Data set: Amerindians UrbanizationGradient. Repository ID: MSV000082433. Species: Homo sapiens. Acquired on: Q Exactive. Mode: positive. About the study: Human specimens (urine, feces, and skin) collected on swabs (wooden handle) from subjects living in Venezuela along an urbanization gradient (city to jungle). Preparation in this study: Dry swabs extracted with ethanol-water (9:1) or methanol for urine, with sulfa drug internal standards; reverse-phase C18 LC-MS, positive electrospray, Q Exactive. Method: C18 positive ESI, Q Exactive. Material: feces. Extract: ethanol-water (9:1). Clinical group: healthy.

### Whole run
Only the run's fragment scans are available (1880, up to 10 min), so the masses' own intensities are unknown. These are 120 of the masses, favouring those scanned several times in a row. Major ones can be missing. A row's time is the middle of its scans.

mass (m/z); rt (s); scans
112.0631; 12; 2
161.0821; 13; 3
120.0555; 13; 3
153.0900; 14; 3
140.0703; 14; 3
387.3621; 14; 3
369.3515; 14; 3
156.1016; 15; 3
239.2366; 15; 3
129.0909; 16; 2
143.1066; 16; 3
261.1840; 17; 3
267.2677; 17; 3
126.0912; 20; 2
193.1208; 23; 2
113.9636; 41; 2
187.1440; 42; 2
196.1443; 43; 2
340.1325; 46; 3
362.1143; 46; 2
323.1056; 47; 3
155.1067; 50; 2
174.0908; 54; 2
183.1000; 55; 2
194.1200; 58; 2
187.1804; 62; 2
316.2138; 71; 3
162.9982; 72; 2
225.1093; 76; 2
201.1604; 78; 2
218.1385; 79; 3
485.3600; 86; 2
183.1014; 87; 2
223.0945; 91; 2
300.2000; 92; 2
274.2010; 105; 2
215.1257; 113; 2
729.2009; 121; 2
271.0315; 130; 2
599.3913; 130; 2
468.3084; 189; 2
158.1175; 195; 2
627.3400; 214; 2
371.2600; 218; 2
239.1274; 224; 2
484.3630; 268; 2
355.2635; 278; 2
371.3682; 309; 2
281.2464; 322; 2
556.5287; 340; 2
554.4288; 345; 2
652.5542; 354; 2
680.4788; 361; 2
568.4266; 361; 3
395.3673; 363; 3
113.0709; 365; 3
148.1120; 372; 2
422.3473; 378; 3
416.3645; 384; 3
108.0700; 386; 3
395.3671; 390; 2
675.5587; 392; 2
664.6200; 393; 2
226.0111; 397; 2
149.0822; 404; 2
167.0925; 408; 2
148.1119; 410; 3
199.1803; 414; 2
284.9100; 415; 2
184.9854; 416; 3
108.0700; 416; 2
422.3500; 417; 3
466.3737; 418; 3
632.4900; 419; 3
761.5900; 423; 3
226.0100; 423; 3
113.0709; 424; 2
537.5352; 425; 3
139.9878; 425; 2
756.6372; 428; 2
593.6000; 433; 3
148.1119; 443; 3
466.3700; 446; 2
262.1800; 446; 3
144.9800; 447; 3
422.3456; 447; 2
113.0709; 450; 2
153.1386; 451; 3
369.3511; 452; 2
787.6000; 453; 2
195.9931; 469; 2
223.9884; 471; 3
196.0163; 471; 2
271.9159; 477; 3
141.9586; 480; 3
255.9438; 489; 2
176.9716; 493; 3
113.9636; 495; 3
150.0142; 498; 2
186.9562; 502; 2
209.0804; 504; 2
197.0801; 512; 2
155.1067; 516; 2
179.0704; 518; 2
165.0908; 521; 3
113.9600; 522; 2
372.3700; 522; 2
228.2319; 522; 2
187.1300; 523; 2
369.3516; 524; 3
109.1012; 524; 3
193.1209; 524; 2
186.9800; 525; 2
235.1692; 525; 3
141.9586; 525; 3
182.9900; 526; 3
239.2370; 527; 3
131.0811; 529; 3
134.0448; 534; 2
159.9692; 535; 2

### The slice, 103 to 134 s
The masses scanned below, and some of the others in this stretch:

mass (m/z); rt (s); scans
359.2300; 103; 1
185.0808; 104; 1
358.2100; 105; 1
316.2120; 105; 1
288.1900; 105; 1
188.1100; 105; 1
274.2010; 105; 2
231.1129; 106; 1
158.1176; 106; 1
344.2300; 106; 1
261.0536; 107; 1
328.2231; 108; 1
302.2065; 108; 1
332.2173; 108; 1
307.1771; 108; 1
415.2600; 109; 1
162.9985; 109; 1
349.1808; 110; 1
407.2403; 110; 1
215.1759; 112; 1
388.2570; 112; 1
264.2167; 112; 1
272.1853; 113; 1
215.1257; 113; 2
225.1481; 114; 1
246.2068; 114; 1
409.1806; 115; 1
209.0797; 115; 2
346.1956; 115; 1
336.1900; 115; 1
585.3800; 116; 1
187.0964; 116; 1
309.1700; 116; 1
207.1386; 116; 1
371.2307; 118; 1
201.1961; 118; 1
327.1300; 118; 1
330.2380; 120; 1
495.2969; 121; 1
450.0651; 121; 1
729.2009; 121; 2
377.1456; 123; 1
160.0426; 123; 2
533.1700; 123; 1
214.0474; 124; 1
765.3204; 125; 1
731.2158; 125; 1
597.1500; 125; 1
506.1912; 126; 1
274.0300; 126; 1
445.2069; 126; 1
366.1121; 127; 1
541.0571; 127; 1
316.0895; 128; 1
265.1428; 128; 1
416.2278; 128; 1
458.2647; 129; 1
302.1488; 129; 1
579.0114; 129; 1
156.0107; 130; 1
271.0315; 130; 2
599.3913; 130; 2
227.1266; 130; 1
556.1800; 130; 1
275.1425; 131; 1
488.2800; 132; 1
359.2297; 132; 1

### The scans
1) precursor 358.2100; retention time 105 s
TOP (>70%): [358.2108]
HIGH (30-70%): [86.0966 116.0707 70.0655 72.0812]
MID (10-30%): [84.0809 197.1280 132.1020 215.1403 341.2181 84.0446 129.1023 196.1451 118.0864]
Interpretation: Small ions: 132.1020 C6H14NO2+, 129.1023 C6H13N2O+, 118.0864 C5H12NO2+, 116.0707 C5H10NO2+, 86.0966 C5H12N+, 84.0809 C5H10N+, 84.0446 C4H6NO+, 72.0812 C4H10N+, 70.0655 C4H8N+. Commonly read as 86.0966 (leucine or isoleucine immonium), 84.0809 (lysine or pipecolate immonium), 84.0446 (glutamate or glutamine fragment), though other structures fit. No formula scored well. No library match.

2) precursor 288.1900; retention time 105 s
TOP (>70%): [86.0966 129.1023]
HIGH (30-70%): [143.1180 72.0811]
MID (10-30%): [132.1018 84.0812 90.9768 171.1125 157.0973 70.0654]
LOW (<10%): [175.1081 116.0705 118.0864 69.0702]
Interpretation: Likely formula C13H25N3O4 ([M+H]+, ion C13H26N3O4+). Class: Carboxylic acids and derivatives.
Candidates for C13H25N3O4 [M+H]+, with the chance of each:
Gly-Val-Leu, CC(C)CC(NC(=O)C(NC(=O)CN)C(C)C)C(=O)O, p=0.32
Gly-Val-Ile, CCC(C)C(NC(=O)C(NC(=O)CN)C(C)C)C(=O)O, p=0.07
other, p=0.61
Peak formulas, by exact mass:
70.0654 = C4H8N+
72.0811 = C4H10N+
84.0812 = C5H10N+
86.0966 = C5H12N+
116.0705 = C5H10NO2+
129.1023 = C6H13N2O+
132.1018 = C6H14NO2+
143.1180 = C7H15N2O+
157.0973 = C7H13N2O2+
171.1125 = C8H15N2O2+
175.1081 = C7H15N2O3+

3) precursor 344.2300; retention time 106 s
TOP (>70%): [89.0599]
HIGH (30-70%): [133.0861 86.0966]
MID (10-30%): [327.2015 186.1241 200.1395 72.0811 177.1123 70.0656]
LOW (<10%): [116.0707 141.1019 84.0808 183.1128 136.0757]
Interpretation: Ion formula C14H34NO8+; adduct and structure open. Class: Organooxygen compounds.
Peak formulas, by exact mass:
89.0599 = C4H9O2+
133.0861 = C6H13O3+
177.1123 = C8H17O4+
327.2015 = C14H31O8+ (NH3 lost)

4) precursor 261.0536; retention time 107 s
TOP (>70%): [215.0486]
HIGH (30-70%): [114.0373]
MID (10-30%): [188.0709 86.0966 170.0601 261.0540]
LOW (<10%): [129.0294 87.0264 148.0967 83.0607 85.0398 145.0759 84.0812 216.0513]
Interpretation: Likely formula C9H12N2O5S ([M+H]+, ion C9H13N2O5S+).
Candidates for C9H12N2O5S [M+H]+, with the chance of each:
CC1(C)SC2C(C(=O)O)NC(=O)N2C1C(=O)O, p=0.34
other, p=0.66
Peak formulas, by exact mass:
83.0607 = C4H7N2+
84.0812 = C5H10N+
85.0398 = C3H5N2O+
87.0264 = C4H7S+
114.0373 = C5H8NS+
129.0294 = C4H5N2O3+
215.0486 = C8H11N2O3S+ (CH2O2 lost)
261.0540 = C9H13N2O5S+ precursor

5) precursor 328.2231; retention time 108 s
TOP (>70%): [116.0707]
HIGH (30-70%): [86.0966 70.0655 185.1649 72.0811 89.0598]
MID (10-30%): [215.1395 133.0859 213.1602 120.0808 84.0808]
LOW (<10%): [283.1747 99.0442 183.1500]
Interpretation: Likely formula C16H29N3O4 ([M+H]+, ion C16H30N3O4+).
Peak formulas, by exact mass:
70.0655 = C4H8N+
72.0811 = C4H10N+
84.0808 = C5H10N+
86.0966 = C5H12N+
116.0707 = C5H10NO2+
120.0808 = C8H10N+
185.1649 = C10H21N2O+
213.1602 = C11H21N2O2+
215.1395 = C10H19N2O3+

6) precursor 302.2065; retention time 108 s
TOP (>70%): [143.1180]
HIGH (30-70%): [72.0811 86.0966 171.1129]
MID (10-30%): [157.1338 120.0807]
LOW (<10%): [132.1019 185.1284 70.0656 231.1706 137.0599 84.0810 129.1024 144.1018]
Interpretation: Likely formula C14H27N3O4 ([M+H]+, ion C14H28N3O4+).
Candidates for C14H27N3O4 [M+H]+, with the chance of each:
Ala-Val-Ile, CCC(C)C(NC(=O)C(NC(=O)C(C)N)C(C)C)C(=O)O, p=0.18
Ala-Val-Leu, CC(C)CC(NC(=O)C(NC(=O)C(C)N)C(C)C)C(=O)O, p=0.12
other, p=0.70
Peak formulas, by exact mass:
70.0656 = C4H8N+
72.0811 = C4H10N+
84.0810 = C5H10N+
86.0966 = C5H12N+
120.0807 = C8H10N+
129.1024 = C6H13N2O+
132.1019 = C6H14NO2+
137.0599 = C8H9O2+
143.1180 = C7H15N2O+
157.1338 = C8H17N2O+
171.1129 = C8H15N2O2+
185.1284 = C9H17N2O2+
231.1706 = C11H23N2O3+ (C3H5NO lost)

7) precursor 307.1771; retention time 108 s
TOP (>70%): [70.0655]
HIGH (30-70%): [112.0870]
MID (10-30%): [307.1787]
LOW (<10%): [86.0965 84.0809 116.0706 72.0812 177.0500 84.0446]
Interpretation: Small ions: 116.0706 C5H10NO2+, 112.0870 C5H10N3+, 86.0965 C5H12N+, 84.0809 C5H10N+, 70.0655 C4H8N+. Commonly read as 70.0655 (proline immonium), though other structures fit. Ranked ion formulas (unconfirmed): C15H23N4O3+, score 0.22. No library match.

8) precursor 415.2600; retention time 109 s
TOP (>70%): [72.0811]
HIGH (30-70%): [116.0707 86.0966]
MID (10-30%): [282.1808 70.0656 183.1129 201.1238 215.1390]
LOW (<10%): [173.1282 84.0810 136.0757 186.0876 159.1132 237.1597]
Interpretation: Small ions: 116.0707 C5H10NO2+, 86.0966 C5H12N+, 84.0810 C5H10N+, 72.0811 C4H10N+, 70.0656 C4H8N+. Commonly read as 86.0966 (leucine or isoleucine immonium), 70.0656 (proline immonium), though other structures fit. No formula scored well. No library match.

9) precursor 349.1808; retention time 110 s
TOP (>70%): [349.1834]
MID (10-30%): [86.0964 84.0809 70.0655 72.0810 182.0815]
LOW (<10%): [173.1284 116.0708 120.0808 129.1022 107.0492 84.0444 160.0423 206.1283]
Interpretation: Small ions: 120.0808 C8H10N+, 116.0708 C5H10NO2+, 107.0492 C7H7O+, 86.0964 C5H12N+, 84.0809 C5H10N+, 84.0444 C4H6NO+, 72.0810 C4H10N+, 70.0655 C4H8N+. Commonly read as 120.0808 (phenylalanine immonium), 86.0964 (leucine or isoleucine immonium), 84.0809 (lysine or pipecolate immonium), though other structures fit. No formula scored well. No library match.

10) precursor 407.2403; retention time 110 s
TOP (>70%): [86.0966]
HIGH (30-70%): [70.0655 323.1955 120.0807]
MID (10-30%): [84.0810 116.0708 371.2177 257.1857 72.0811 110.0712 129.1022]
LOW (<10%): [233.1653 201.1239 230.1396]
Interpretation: Small ions: 120.0807 C8H10N+, 116.0708 C5H10NO2+, 110.0712 C5H8N3+, 86.0966 C5H12N+, 84.0810 C5H10N+, 72.0811 C4H10N+, 70.0655 C4H8N+. Commonly read as 120.0807 (phenylalanine immonium), 110.0712 (histidine immonium), 86.0966 (leucine or isoleucine immonium), though other structures fit. Ranked ion formulas (unconfirmed): C19H31N6O4+, score 0.10. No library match.

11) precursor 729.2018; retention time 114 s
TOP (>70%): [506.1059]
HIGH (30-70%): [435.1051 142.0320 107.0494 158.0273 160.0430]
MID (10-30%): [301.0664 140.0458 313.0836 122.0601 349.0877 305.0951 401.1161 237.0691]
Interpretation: Small ions: 122.0601 C7H8NO+, 107.0494 C7H7O+. No formula scored well. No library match.

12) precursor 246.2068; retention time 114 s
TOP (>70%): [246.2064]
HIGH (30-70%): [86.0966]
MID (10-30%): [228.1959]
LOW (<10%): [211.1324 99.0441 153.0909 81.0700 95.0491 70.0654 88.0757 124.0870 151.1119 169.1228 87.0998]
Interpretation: Ion formula C13H28NO3+; adduct and structure open.
Peak formulas, by exact mass:
81.0700 = C6H9+
95.0491 = C6H7O+
99.0441 = C5H7O2+
151.1119 = C10H15O+
169.1228 = C10H17O2+
228.1959 = C13H26NO2+ (H2O lost)
246.2064 = C13H28NO3+ precursor

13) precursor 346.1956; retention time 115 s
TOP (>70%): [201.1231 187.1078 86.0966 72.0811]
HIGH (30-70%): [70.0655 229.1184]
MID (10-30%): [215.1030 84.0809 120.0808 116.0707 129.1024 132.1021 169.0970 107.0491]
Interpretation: Likely formula C15H27N3O6 ([M+H]+, ion C15H28N3O6+).
Candidates for C15H27N3O6 [M+H]+, with the chance of each:
Val-Asp-Ile, CCC(C)C(NC(=O)C(CC(=O)O)NC(=O)C(N)C(C)C)C(=O)O, p=0.09
Val-Asp-Leu, CC(C)CC(NC(=O)C(CC(=O)O)NC(=O)C(N)C(C)C)C(=O)O, p=0.07
other, p=0.84
Peak formulas, by exact mass:
70.0655 = C4H8N+
72.0811 = C4H10N+
84.0809 = C5H10N+
86.0966 = C5H12N+
107.0491 = C7H7O+
116.0707 = C5H10NO2+
120.0808 = C8H10N+
129.1024 = C6H13N2O+
132.1021 = C6H14NO2+
169.0970 = C8H13N2O2+
187.1078 = C8H15N2O3+
201.1231 = C9H17N2O3+
215.1030 = C9H15N2O4+
229.1184 = C10H17N2O4+

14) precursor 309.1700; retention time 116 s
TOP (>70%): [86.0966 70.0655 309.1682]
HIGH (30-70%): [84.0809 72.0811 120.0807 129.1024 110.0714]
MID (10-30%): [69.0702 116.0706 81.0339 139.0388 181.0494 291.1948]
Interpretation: Small ions: 129.1024 C6H13N2O+, 120.0807 C8H10N+, 116.0706 C5H10NO2+, 86.0966 C5H12N+, 84.0809 C5H10N+, 81.0339 C5H5O+, 72.0811 C4H10N+, 70.0655 C4H8N+, 69.0702 C5H9+. Commonly read as 120.0807 (phenylalanine immonium), 86.0966 (leucine or isoleucine immonium), 84.0809 (lysine or pipecolate immonium), though other structures fit. No formula scored well. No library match.

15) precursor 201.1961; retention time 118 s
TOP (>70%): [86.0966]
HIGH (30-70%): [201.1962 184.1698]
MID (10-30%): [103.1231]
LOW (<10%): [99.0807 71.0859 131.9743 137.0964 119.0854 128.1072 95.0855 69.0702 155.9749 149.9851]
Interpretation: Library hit: CCCCCC(=O)NCCCCCN; C11H24N2O; [M+H]+. Stereochemistry is not determined.
Peak formulas, by exact mass:
69.0702 = C5H9+
71.0859 = C5H11+ (piece *CCCCC)
86.0966 = C5H12N+ (piece *CCCCCN)
99.0807 = C6H11O+ (piece *C(=O)CCCCC)
103.1231 = C5H15N2+ (piece *NCCCCCN)
128.1072 = C7H14NO+ (piece *CNC(=O)CCCCC)
184.1698 = C11H22NO+ (NH3 lost)
201.1962 = C11H25N2O+ precursor

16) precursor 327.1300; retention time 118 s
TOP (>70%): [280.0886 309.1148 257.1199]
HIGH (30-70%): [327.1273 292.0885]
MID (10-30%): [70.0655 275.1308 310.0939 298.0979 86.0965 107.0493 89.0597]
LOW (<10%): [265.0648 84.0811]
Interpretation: Small ions: 107.0493 C7H7O+, 89.0597 C4H9O2+, 86.0965 C5H12N+, 84.0811 C5H10N+, 70.0655 C4H8N+. Commonly read as 70.0655 (proline immonium), though other structures fit. No formula scored well. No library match.

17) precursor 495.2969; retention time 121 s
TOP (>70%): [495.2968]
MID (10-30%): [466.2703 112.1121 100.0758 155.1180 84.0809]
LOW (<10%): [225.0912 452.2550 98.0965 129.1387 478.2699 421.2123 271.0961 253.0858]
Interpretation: Likely formula C28H38N4O4 ([M+H]+, ion C28H39N4O4+). Class: Macrolactams.
Candidates for C28H38N4O4 [M+H]+, with the chance of each:
O=C1CC2NCCCNCCCCN(CCCN1)C(=O)CCc1ccc(O)c(c1)Oc1ccc2cc1 (in silico), p=0.18
other, p=0.82
Peak formulas, by exact mass:
84.0809 = C5H10N+
98.0965 = C6H12N+
100.0758 = C5H10NO+
112.1121 = C7H14N+
129.1387 = C7H17N2+
155.1180 = C8H15N2O+
225.0912 = C15H13O2+
253.0858 = C16H13O3+
271.0961 = C16H15O4+
421.2123 = C25H29N2O4+ (C3H10N2 lost)
452.2550 = C26H34N3O4+ (C2H5N lost)
466.2703 = C27H36N3O4+ (CH3N lost)
478.2699 = C28H36N3O4+ (NH3 lost)
495.2968 = C28H39N4O4+ precursor

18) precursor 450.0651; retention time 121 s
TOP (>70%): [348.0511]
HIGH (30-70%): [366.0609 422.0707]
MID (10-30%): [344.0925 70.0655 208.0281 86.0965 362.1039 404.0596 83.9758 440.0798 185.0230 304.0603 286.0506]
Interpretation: Neutral losses: CO to 422.0707, CH2O2 to 404.0596. Small ions: 86.0965 C5H12N+, 70.0655 C4H8N+. Commonly read as 86.0965 (leucine or isoleucine immonium), 70.0655 (proline immonium), though other structures fit. Ranked ion formulas (unconfirmed): C23H16NO7S+, score 0.14. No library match.

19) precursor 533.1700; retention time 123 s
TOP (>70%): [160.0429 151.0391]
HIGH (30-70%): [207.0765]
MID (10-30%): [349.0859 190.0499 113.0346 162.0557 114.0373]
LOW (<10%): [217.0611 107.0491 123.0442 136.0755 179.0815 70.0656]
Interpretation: Likely formula C24H28N4O8S ([M+H]+, ion C24H29N4O8S+).
Candidates for C24H28N4O8S [M+H]+, with the chance of each:
CC1(C)SC(C(NC(=O)C(N)c2ccc(O)cc2)C(=O)NC(C(=O)O)c2ccc(O)cc2)NC1C(=O)O (in silico), p=0.21
other, p=0.79
Peak formulas, by exact mass:
70.0656 = C4H8N+
107.0491 = C7H7O+
113.0346 = C4H5N2O2+
114.0373 = C5H8NS+
123.0442 = C7H7O2+
136.0755 = C8H10NO+
151.0391 = C8H7O3+
160.0429 = C6H10NO2S+
162.0557 = C9H8NO2+
179.0815 = C9H11N2O2+
190.0499 = C10H8NO3+
207.0765 = C10H11N2O3+
349.0859 = C16H17N2O5S+

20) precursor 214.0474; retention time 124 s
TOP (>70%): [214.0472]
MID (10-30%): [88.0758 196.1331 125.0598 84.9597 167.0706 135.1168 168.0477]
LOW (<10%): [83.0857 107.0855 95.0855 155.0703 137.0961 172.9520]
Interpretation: Ion formula C10H9NNaO3+; adduct and structure open. Another ion of the same compound would help confirm this.

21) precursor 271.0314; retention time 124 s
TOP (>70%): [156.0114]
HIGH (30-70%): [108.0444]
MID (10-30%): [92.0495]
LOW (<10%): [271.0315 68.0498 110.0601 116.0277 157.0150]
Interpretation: Putatively sulfamethizole (C9H10N4O2S2, [M+H]+): O=S(=O)(Nc1nnc(C)s1)c1ccc(N)cc1 No standard was run, so an isomer is possible.
Peak formulas, by exact mass:
92.0495 = C6H6N+ (piece *c1ccc(N)cc1)
108.0444 = C6H6NO+
110.0601 = C6H8NO+
116.0277 = C3H6N3S+
156.0114 = C6H6NO2S+ (piece *S(=O)(=O)c1ccc(N)cc1)
271.0315 = C9H11N4O2S2+ precursor

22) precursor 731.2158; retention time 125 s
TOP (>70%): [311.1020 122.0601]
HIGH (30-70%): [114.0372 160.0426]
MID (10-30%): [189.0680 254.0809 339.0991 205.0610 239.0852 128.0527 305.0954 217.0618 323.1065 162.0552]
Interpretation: Ion formula C32H39N6O10S2+; adduct and structure open.
Peak formulas, by exact mass:
114.0372 = C5H8NS+
122.0601 = C7H8NO+
128.0527 = C6H10NS+
160.0426 = C6H10NO2S+
162.0552 = C9H8NO2+
205.0610 = C10H9N2O3+
217.0618 = C11H9N2O3+

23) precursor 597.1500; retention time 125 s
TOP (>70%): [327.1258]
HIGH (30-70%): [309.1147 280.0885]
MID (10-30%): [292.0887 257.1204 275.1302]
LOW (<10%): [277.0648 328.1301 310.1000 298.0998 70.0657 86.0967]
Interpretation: Ranked ion formulas (unconfirmed): C32H25N2O10+, score 0.08. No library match.

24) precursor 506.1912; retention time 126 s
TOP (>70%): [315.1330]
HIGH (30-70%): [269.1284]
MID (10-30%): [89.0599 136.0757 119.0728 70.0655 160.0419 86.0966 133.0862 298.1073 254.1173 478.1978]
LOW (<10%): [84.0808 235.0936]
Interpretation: Likely formula C27H27N3O7 ([M+H]+, ion C27H28N3O7+).
Peak formulas, by exact mass:
70.0655 = C4H8N+
84.0808 = C5H10N+
86.0966 = C5H12N+
119.0728 = C8H9N+•
136.0757 = C8H10NO+
235.0936 = C8H15N2O6+
254.1173 = C16H16NO2+
269.1284 = C16H17N2O2+
298.1073 = C17H16NO4+
315.1330 = C17H19N2O4+
478.1978 = C26H28N3O6+ (CO lost)

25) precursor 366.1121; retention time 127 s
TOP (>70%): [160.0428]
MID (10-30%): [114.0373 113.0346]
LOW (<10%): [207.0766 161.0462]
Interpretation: Likely formula C16H19N3O5S ([M+H]+, ion C16H20N3O5S+). Class: Peptidomimetics.
Candidates for C16H19N3O5S [M+H]+, with the chance of each:
amoxicillin diketopiperazine, CC1(C)SC(C2NC(=O)C(c3ccc(O)cc3)NC2=O)NC1C(=O)O, p=0.18
other, p=0.82
Peak formulas, by exact mass:
113.0346 = C4H5N2O2+
114.0373 = C5H8NS+
160.0428 = C6H10NO2S+
207.0766 = C10H11N2O3+

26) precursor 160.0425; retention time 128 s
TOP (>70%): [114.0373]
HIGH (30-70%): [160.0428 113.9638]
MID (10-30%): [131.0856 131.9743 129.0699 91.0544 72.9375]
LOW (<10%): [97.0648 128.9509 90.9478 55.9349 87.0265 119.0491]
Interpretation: Likely formula C6H9NO2S ([M+H]+, ion C6H10NO2S+).

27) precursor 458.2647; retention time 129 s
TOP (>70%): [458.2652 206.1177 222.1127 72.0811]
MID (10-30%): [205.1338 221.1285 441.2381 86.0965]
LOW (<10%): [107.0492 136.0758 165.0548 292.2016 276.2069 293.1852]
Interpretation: Likely formula C25H35N3O5 ([M+H]+, ion C25H36N3O5+).
Candidates for C25H35N3O5 [M+H]+, with the chance of each:
NCCCCN(CCCNC(=O)CCc1ccc(O)cc1)C(=O)CCc1ccc(O)c(O)c1 (in silico), p=0.10
NCCCCN(CCCNC(=O)CCc1ccc(O)c(O)c1)C(=O)CCc1ccc(O)cc1 (in silico), p=0.06
other, p=0.84
Peak formulas, by exact mass:
72.0811 = C4H10N+
86.0965 = C5H12N+
107.0492 = C7H7O+
136.0758 = C8H10NO+
165.0548 = C9H9O3+
205.1338 = C12H17N2O+
206.1177 = C12H16NO2+
221.1285 = C12H17N2O2+
222.1127 = C12H16NO3+
276.2069 = C16H26N3O+
292.2016 = C16H26N3O2+
293.1852 = C16H25N2O3+
441.2381 = C25H33N2O5+ (NH3 lost)
458.2652 = C25H36N3O5+ precursor

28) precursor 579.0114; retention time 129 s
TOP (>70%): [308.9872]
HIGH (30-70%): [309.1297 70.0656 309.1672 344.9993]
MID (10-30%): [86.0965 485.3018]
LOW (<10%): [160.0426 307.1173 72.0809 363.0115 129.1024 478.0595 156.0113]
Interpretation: Appears at about the same time as scan 21, and together they fit one molecule, C9H10N4O2S2, as [M+H]+ there and [2M+K]+ here. Going by this scan only: Small ions: 86.0965 C5H12N+, 72.0809 C4H10N+, 70.0656 C4H8N+. Commonly read as 86.0965 (leucine or isoleucine immonium), 70.0656 (proline immonium), though other structures fit. No formula scored well. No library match.

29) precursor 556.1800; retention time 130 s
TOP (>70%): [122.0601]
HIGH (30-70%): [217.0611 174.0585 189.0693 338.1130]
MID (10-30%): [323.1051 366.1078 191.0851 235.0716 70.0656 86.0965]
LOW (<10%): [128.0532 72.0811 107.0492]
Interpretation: Small ions: 122.0601 C7H8NO+, 86.0965 C5H12N+, 70.0656 C4H8N+. Commonly read as 70.0656 (proline immonium), though other structures fit. No formula scored well. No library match.

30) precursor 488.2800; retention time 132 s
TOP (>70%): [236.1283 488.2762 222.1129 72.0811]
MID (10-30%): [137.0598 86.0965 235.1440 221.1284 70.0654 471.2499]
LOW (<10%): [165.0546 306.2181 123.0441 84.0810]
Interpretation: Small ions: 123.0441 C7H7O2+, 86.0965 C5H12N+, 84.0810 C5H10N+, 72.0811 C4H10N+, 70.0654 C4H8N+. Commonly read as 86.0965 (leucine or isoleucine immonium), though other structures fit. Ranked ion formulas (unconfirmed): C23H42N3O6S+, score 0.47. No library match.

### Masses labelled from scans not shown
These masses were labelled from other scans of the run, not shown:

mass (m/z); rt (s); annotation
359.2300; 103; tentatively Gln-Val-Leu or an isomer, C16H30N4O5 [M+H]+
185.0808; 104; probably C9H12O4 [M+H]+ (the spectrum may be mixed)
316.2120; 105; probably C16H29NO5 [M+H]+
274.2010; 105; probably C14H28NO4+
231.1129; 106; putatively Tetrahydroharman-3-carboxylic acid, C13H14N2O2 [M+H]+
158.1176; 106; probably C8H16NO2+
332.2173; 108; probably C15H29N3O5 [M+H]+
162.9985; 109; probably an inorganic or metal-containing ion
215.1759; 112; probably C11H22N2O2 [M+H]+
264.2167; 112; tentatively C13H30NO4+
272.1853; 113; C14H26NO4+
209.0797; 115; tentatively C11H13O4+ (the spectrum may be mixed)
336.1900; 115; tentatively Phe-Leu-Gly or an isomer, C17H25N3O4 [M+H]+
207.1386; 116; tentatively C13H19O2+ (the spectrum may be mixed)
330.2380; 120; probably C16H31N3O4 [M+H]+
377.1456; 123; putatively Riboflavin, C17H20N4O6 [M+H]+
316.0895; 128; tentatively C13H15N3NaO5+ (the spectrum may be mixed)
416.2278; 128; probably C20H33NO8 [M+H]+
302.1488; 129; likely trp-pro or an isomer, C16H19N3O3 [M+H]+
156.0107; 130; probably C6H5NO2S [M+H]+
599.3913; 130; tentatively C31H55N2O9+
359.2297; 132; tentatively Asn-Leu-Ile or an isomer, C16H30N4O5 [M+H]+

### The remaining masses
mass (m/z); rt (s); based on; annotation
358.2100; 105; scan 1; unassigned
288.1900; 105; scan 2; probably C13H25N3O4 [M+H]+
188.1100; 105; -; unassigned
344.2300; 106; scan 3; C14H34NO8+
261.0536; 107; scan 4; probably C9H12N2O5S [M+H]+
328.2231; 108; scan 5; probably C16H29N3O4 [M+H]+
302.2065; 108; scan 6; probably C14H27N3O4 [M+H]+
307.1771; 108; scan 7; unassigned
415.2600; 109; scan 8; unassigned
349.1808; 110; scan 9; unassigned
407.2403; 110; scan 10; unassigned
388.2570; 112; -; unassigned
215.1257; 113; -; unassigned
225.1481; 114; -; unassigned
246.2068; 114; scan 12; C13H28NO3+
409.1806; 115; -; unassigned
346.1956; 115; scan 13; probably C15H27N3O6 [M+H]+
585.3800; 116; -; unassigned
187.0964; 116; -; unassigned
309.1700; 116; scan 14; unassigned
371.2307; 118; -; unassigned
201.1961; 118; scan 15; putatively CCCCCC(=O)NCCCCCN, C11H24N2O [M+H]+
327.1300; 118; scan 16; unassigned
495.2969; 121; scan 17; probably C28H38N4O4 [M+H]+
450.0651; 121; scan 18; unassigned
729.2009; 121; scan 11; unassigned
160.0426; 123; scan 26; probably C6H9NO2S [M+H]+
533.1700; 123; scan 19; probably C24H28N4O8S [M+H]+
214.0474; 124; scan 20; probably C10H9NNaO3+
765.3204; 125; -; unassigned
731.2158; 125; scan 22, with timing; probably [2M+H]+ of the molecule that gives 366.1121 (C16H19N3O5S)
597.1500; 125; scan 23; unassigned
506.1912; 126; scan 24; probably C27H27N3O7 [M+H]+
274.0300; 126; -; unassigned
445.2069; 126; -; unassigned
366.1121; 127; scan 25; probably C16H19N3O5S [M+H]+
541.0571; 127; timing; probably [2M+H]+ of the molecule that gives 271.0315 (putatively sulfamethizole), often an added standard
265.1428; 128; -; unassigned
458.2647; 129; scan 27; probably C25H35N3O5 [M+H]+
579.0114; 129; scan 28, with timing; probably [2M+K]+ of the molecule that gives 271.0315 (putatively sulfamethizole), often an added standard
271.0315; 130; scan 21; putatively sulfamethizole, C9H10N4O2S2 [M+H]+, often an added standard
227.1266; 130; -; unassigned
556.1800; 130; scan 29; unassigned
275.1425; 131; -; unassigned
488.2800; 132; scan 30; unassigned

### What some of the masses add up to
- At 127 s, 2 masses probably come from one molecule, C16H19N3O5S: 366.1121 [M+H]+ and 731.2158 [2M+H]+.
- At 130 s, 3 masses probably come from one molecule, putatively sulfamethizole (C9H10N4O2S2), often an added standard: 271.0315 [M+H]+, 541.0571 [2M+H]+ and 579.0114 [2M+K]+.